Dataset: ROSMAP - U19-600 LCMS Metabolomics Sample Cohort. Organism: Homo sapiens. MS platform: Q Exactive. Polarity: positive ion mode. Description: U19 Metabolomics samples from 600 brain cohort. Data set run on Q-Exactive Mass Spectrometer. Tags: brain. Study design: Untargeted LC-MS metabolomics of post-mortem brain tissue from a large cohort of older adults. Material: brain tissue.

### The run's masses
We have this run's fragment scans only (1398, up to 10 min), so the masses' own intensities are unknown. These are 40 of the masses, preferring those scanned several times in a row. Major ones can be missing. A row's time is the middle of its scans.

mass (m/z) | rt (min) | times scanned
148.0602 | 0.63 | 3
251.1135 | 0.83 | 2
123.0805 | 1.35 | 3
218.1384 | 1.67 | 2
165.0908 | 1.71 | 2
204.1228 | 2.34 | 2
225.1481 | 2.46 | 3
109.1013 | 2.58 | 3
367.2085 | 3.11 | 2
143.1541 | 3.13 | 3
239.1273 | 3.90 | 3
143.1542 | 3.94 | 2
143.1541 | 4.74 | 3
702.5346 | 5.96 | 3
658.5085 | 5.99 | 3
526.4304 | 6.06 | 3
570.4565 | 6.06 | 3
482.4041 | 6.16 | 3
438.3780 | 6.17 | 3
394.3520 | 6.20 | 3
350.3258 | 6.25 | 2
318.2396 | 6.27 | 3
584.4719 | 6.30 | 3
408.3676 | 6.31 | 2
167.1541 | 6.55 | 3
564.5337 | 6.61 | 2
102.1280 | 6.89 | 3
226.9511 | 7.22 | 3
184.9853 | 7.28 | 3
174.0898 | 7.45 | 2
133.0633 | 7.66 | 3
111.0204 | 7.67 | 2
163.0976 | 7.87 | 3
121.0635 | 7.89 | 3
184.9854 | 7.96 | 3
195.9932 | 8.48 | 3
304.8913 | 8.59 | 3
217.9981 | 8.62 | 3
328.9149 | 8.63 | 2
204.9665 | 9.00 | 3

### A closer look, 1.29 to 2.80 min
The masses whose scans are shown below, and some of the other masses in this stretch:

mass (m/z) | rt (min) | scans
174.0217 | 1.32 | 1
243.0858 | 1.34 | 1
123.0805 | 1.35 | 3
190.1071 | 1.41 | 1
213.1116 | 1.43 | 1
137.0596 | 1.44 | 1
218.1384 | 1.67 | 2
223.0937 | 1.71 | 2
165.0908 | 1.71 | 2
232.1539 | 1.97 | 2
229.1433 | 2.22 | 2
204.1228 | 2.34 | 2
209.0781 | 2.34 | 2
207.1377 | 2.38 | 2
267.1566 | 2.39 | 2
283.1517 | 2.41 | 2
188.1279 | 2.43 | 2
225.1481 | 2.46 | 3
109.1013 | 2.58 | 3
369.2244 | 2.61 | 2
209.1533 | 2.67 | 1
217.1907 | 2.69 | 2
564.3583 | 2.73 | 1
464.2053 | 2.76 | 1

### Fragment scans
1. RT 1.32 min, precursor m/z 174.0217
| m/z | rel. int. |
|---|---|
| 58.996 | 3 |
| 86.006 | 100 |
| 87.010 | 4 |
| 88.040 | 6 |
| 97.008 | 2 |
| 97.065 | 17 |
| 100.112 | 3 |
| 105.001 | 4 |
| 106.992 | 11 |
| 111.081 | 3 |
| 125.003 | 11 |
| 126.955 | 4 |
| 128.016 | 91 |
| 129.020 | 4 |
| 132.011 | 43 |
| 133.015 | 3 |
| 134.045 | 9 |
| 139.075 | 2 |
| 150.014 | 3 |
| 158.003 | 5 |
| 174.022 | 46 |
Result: The ion is C6H8NO3S+. (p = 0.97).
Candidates for C6H7NO3S [M+H]+, with the chance of each:
- CC(=O)C1=NC(C(=O)O)CS1 (in silico) (0.15)
- 7-oxo-4-thia-1-azabicyclo[3.2.0]heptane-2-carboxylic acid, O=C(O)C1CSC2CC(=O)N21 (0.07)
- not listed (0.78)
Peaks:
- 174.022 = precursor
- 132.011 = C4H6NO2S+ (loss of C2H2O)
- 128.016 = C5H6NOS+ (loss of CH2O2)
- 88.040 = C3H6NO2+ (loss of C3H2OS)
- 86.006 = C3H4NS+ (loss of C3H4O3)

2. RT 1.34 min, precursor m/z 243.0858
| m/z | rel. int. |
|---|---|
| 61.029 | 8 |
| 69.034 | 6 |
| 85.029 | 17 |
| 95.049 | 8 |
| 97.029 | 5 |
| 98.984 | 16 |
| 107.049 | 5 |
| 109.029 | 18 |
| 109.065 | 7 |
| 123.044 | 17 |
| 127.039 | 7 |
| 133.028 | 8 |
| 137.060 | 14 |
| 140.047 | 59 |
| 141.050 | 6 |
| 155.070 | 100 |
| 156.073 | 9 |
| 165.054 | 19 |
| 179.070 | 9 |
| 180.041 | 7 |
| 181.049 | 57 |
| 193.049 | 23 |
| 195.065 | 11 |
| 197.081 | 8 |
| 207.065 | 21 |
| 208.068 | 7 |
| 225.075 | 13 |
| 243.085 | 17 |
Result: Likely formula C11H14O6 ([M+H]+, ion C11H15O6+). (p = 0.99). Class: Organooxygen compounds.
Candidates for C11H14O6 [M+H]+, with the chance of each:
- 2,3-dihydroxy-1-(4-hydroxy-3,5-dimethoxyphenyl)propan-1-one, COc1cc(C(=O)C(O)CO)cc(OC)c1O (0.44)
- not listed (0.56)
Peaks:
- 243.085 = precursor
- 207.065 = C11H11O4+ (loss of 2 H2O)
- 197.081 = C10H13O4+ (loss of CH2O2)
- 195.065 = C10H11O4+ (loss of CH4O2)
- 193.049 = C10H9O4+
- 181.049 = C9H9O4+ (loss of C2H6O2)
- 179.070 = C10H11O3+ (loss of CH2O2 + H2O)
- 165.054 = C9H9O3+ (loss of C2H6O3)
- 155.070 = C8H11O3+ (loss of C3H4O3)
- 140.047 = C7H8O3+•
- 137.060 = C8H9O2+ (loss of C3H6O4)
- 133.028 = C8H5O2+
- 127.039 = C6H7O3+ (loss of C5H8O3)
- 123.044 = C7H7O2+ (loss of C4H8O4)
- 109.065 = C7H9O+ (loss of C4H6O5)
- 109.029 = C6H5O2+ (loss of C5H10O4)
- 107.049 = C7H7O+ (loss of C4H8O5)
- 97.029 = C5H5O2+ (loss of C6H10O4)
- 95.049 = C6H7O+ (loss of C5H8O5)
- 85.029 = C4H5O2+ (loss of C7H10O4)
- 69.034 = C4H5O+ (loss of C7H10O5)
- 61.029 = C2H5O2+ (loss of C9H10O4)

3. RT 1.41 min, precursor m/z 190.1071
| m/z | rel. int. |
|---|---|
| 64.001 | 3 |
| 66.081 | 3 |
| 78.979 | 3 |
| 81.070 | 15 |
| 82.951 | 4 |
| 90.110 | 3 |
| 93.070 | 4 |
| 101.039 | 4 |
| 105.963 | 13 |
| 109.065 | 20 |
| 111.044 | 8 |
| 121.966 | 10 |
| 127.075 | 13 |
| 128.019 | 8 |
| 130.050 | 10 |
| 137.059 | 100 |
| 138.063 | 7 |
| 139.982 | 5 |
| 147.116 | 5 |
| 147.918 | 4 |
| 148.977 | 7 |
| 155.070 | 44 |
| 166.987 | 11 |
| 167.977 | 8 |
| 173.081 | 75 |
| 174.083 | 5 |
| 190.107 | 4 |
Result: The ion is C8H16NO4+. (p = 1.00).
Peaks:
- 190.107 = precursor
- 173.081 = C8H13O4+ (loss of NH3)
- 155.070 = C8H11O3+ (loss of H2O + NH3)
- 137.059 = C8H9O2+ (loss of 2 H2O + NH3)
- 127.075 = C7H11O2+ (loss of CH5NO2)
- 111.044 = C6H7O2+
- 109.065 = C7H9O+
- 93.070 = C7H9+
- 81.070 = C6H9+ (loss of C2H7NO4)

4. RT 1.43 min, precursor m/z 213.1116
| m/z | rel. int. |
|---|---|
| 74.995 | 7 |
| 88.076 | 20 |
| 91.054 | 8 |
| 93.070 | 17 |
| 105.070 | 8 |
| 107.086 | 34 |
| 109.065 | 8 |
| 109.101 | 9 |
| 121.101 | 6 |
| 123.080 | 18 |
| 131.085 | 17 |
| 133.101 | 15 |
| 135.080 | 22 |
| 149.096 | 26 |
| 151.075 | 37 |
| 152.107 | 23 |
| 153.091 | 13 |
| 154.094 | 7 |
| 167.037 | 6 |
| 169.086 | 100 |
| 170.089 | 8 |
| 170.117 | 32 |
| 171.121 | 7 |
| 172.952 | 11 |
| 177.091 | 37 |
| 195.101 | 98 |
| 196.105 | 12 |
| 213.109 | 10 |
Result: Likely formula C11H16O4 ([M+H]+, ion C11H17O4+). (p = 0.94).
Candidates for C11H16O4 [M+H]+, with the chance of each:
- Piterrione D, CC(=O)CCC1=C(CC(C)O)C(=O)OC1 (0.14)
- 6,7-dihydroxy-2-propyl-2,4-octadien-4-olide, CCCC1=CC(=CC(O)C(C)O)OC1=O (0.04)
- not listed (0.82)
Peaks:
- 195.101 = C11H15O3+ (loss of H2O)
- 177.091 = C11H13O2+ (loss of 2 H2O)
- 169.086 = C9H13O3+ (loss of C2H4O)
- 153.091 = C9H13O2+ (loss of C2H4O2)
- 151.075 = C9H11O2+ (loss of C2H6O2)
- 149.096 = C10H13O+ (loss of CH2O2 + H2O)
- 135.080 = C9H11O+ (loss of C2H6O3)
- 133.101 = C10H13+ (loss of CH4O4)
- 131.085 = C10H11+
- 123.080 = C8H11O+ (loss of C3H6O3)
- 121.101 = C9H13+ (loss of C2H4O4)
- 109.101 = C8H13+ (loss of C3H4O4)
- 109.065 = C7H9O+ (loss of C4H8O3)
- 107.086 = C8H11+ (loss of C3H6O4)
- 105.070 = C8H9+ (loss of C3H8O4)
- 93.070 = C7H9+ (loss of C4H8O4)
- 91.054 = C7H7+ (loss of C4H10O4)

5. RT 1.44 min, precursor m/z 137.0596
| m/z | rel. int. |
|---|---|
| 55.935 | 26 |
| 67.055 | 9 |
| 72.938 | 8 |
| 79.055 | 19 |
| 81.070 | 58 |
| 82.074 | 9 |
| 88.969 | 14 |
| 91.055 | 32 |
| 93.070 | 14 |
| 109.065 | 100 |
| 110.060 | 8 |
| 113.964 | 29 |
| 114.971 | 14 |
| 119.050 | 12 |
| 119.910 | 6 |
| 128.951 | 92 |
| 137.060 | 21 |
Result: The ion is C8H9O2+. (p = 1.00).
Peaks:
- 137.060 = precursor
- 119.050 = C8H7O+ (loss of H2O)
- 109.065 = C7H9O+ (loss of CO)
- 93.070 = C7H9+ (loss of CO2)
- 91.055 = C7H7+ (loss of CH2O2)
- 81.070 = C6H9+ (loss of C2O2)
- 79.055 = C6H7+ (loss of C2H2O2)
- 67.055 = C5H7+ (loss of C3H2O2)

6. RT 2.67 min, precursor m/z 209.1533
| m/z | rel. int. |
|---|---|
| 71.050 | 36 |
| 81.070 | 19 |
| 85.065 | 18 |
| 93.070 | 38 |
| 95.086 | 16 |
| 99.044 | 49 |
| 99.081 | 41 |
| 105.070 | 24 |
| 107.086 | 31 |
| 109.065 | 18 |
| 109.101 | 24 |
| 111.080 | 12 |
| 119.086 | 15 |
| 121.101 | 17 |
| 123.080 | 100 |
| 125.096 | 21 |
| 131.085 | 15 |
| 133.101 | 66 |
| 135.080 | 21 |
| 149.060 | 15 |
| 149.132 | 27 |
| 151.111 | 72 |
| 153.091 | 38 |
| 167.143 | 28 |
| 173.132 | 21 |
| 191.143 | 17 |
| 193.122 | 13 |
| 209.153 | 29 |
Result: The ion is C13H21O2+. (p = 1.00).
Peaks:
- 209.153 = precursor
- 193.122 = C12H17O2+ (loss of CH4)
- 191.143 = C13H19O+ (loss of H2O)
- 173.132 = C13H17+ (loss of 2 H2O)
- 167.143 = C11H19O+ (loss of C2H2O)
- 153.091 = C9H13O2+ (loss of C4H8)
- 151.111 = C10H15O+ (loss of C3H6O)
- 149.132 = C11H17+ (loss of C2H4O2)
- 135.080 = C9H11O+ (loss of C4H10O)
- 133.101 = C10H13+ (loss of C3H8O2)
- 131.085 = C10H11+
- 125.096 = C8H13O+ (loss of C5H8O)
- 123.080 = C8H11O+ (loss of C5H10O)
- 121.101 = C9H13+ (loss of C4H8O2)
- 119.086 = C9H11+ (loss of C4H10O2)
- 111.080 = C7H11O+ (loss of C6H10O)
- 109.101 = C8H13+ (loss of C5H8O2)
- 109.065 = C7H9O+ (loss of C6H12O)
- 107.086 = C8H11+ (loss of C5H10O2)
- 105.070 = C8H9+ (loss of C5H12O2)
- 99.081 = C6H11O+ (loss of C7H10O)
- 99.044 = C5H7O2+ (loss of C8H14)
- 95.086 = C7H11+ (loss of C6H10O2)
- 93.070 = C7H9+ (loss of C6H12O2)
- 85.065 = C5H9O+ (loss of C8H12O)
- 81.070 = C6H9+ (loss of C7H12O2)
- 71.050 = C4H7O+ (loss of C9H14O)

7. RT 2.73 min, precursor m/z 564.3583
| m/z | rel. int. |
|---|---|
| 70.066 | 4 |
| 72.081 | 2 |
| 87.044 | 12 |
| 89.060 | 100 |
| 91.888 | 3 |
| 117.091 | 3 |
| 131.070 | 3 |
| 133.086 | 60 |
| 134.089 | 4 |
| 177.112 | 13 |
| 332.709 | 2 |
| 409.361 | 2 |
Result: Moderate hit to dodecaethylene glycol, OCCOCCOCCOCCOCCOCCOCCOCCOCCOCCOCCOCCO; C24H50O13 as [M+NH4]+. The formula is firmer than the structure.
Peaks:
- 177.112 = C8H17O4+
- 133.086 = C6H13O3+
- 131.070 = C6H11O3+
- 117.091 = C6H13O2+
- 89.060 = C4H9O2+
- 87.044 = C4H7O2+

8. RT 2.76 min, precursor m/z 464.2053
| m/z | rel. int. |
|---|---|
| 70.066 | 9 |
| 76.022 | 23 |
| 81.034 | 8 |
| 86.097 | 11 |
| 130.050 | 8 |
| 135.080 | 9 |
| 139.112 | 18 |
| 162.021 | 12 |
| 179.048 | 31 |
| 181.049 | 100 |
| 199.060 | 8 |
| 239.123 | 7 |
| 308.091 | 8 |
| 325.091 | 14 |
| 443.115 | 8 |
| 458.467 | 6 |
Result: Likely formula C19H33N3O8S ([M+H]+, ion C19H34N3O8S+). (p = 0.94). Class: Carboxylic acids and derivatives.
Candidates for C19H33N3O8S [M+H]+, with the chance of each:
- GSHNA, CCCCCC1OC(O)CC1SCC(NC(=O)CCC(N)C(=O)O)C(=O)NCC(=O)O (0.18)
- 4-hydroxynonenal glutathione, CCCCCC(O)C(CC=O)SCC(NC(=O)CCC(N)C(=O)O)C(=O)NCC(=O)O (0.15)
- not listed (0.67)
Peaks:
- 308.091 = C10H18N3O6S+ (loss of C9H16O2)
- 239.123 = C8H19N2O6+
- 199.060 = C9H11O5+
- 181.049 = C9H9O4+
- 179.048 = C5H11N2O3S+
- 139.112 = C9H15O+
- 135.080 = C9H11O+
- 130.050 = C5H8NO3+
- 86.097 = C5H12N+
- 81.034 = C5H5O+
- 76.022 = C2H6NS+
- 70.066 = C4H8N+

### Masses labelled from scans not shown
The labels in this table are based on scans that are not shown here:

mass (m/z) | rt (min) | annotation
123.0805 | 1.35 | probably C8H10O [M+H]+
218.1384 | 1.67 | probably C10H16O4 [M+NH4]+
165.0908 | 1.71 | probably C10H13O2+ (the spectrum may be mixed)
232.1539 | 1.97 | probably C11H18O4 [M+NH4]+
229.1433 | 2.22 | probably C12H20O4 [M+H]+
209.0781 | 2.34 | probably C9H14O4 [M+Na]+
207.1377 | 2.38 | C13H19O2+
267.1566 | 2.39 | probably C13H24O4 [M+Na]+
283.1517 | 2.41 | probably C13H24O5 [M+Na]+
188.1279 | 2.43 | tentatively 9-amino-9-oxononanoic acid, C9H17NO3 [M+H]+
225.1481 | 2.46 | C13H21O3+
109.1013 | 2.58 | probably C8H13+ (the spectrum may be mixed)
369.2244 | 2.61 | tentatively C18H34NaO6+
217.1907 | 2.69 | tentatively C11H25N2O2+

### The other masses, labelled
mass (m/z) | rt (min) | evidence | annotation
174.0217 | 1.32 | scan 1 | C6H8NO3S+
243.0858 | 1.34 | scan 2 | probably C11H14O6 [M+H]+
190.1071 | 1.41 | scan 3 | C8H16NO4+
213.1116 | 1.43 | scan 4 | probably C11H16O4 [M+H]+
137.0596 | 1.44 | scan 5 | C8H9O2+
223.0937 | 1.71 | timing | probably [M+Na]+ of the molecule that gives 218.1384 (C10H16O4)
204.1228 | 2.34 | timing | probably [M+NH4]+ of the molecule that gives 209.0781 (C9H14O4)
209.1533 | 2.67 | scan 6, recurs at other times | C13H21O2+ (perhaps background, or a peak's tail)
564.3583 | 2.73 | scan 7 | tentatively dodecaethylene glycol or an isomer, C24H50O13 [M+NH4]+, usually a lab contaminant
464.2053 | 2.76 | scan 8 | probably C19H33N3O8S [M+H]+

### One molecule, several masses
- At 1.67 min, 2 masses probably come from one molecule, C10H16O4: 218.1384 [M+NH4]+ and 223.0937 [M+Na]+.
- At 2.34 min, 2 masses probably come from one molecule, C9H14O4: 209.0781 [M+Na]+ and 204.1228 [M+NH4]+.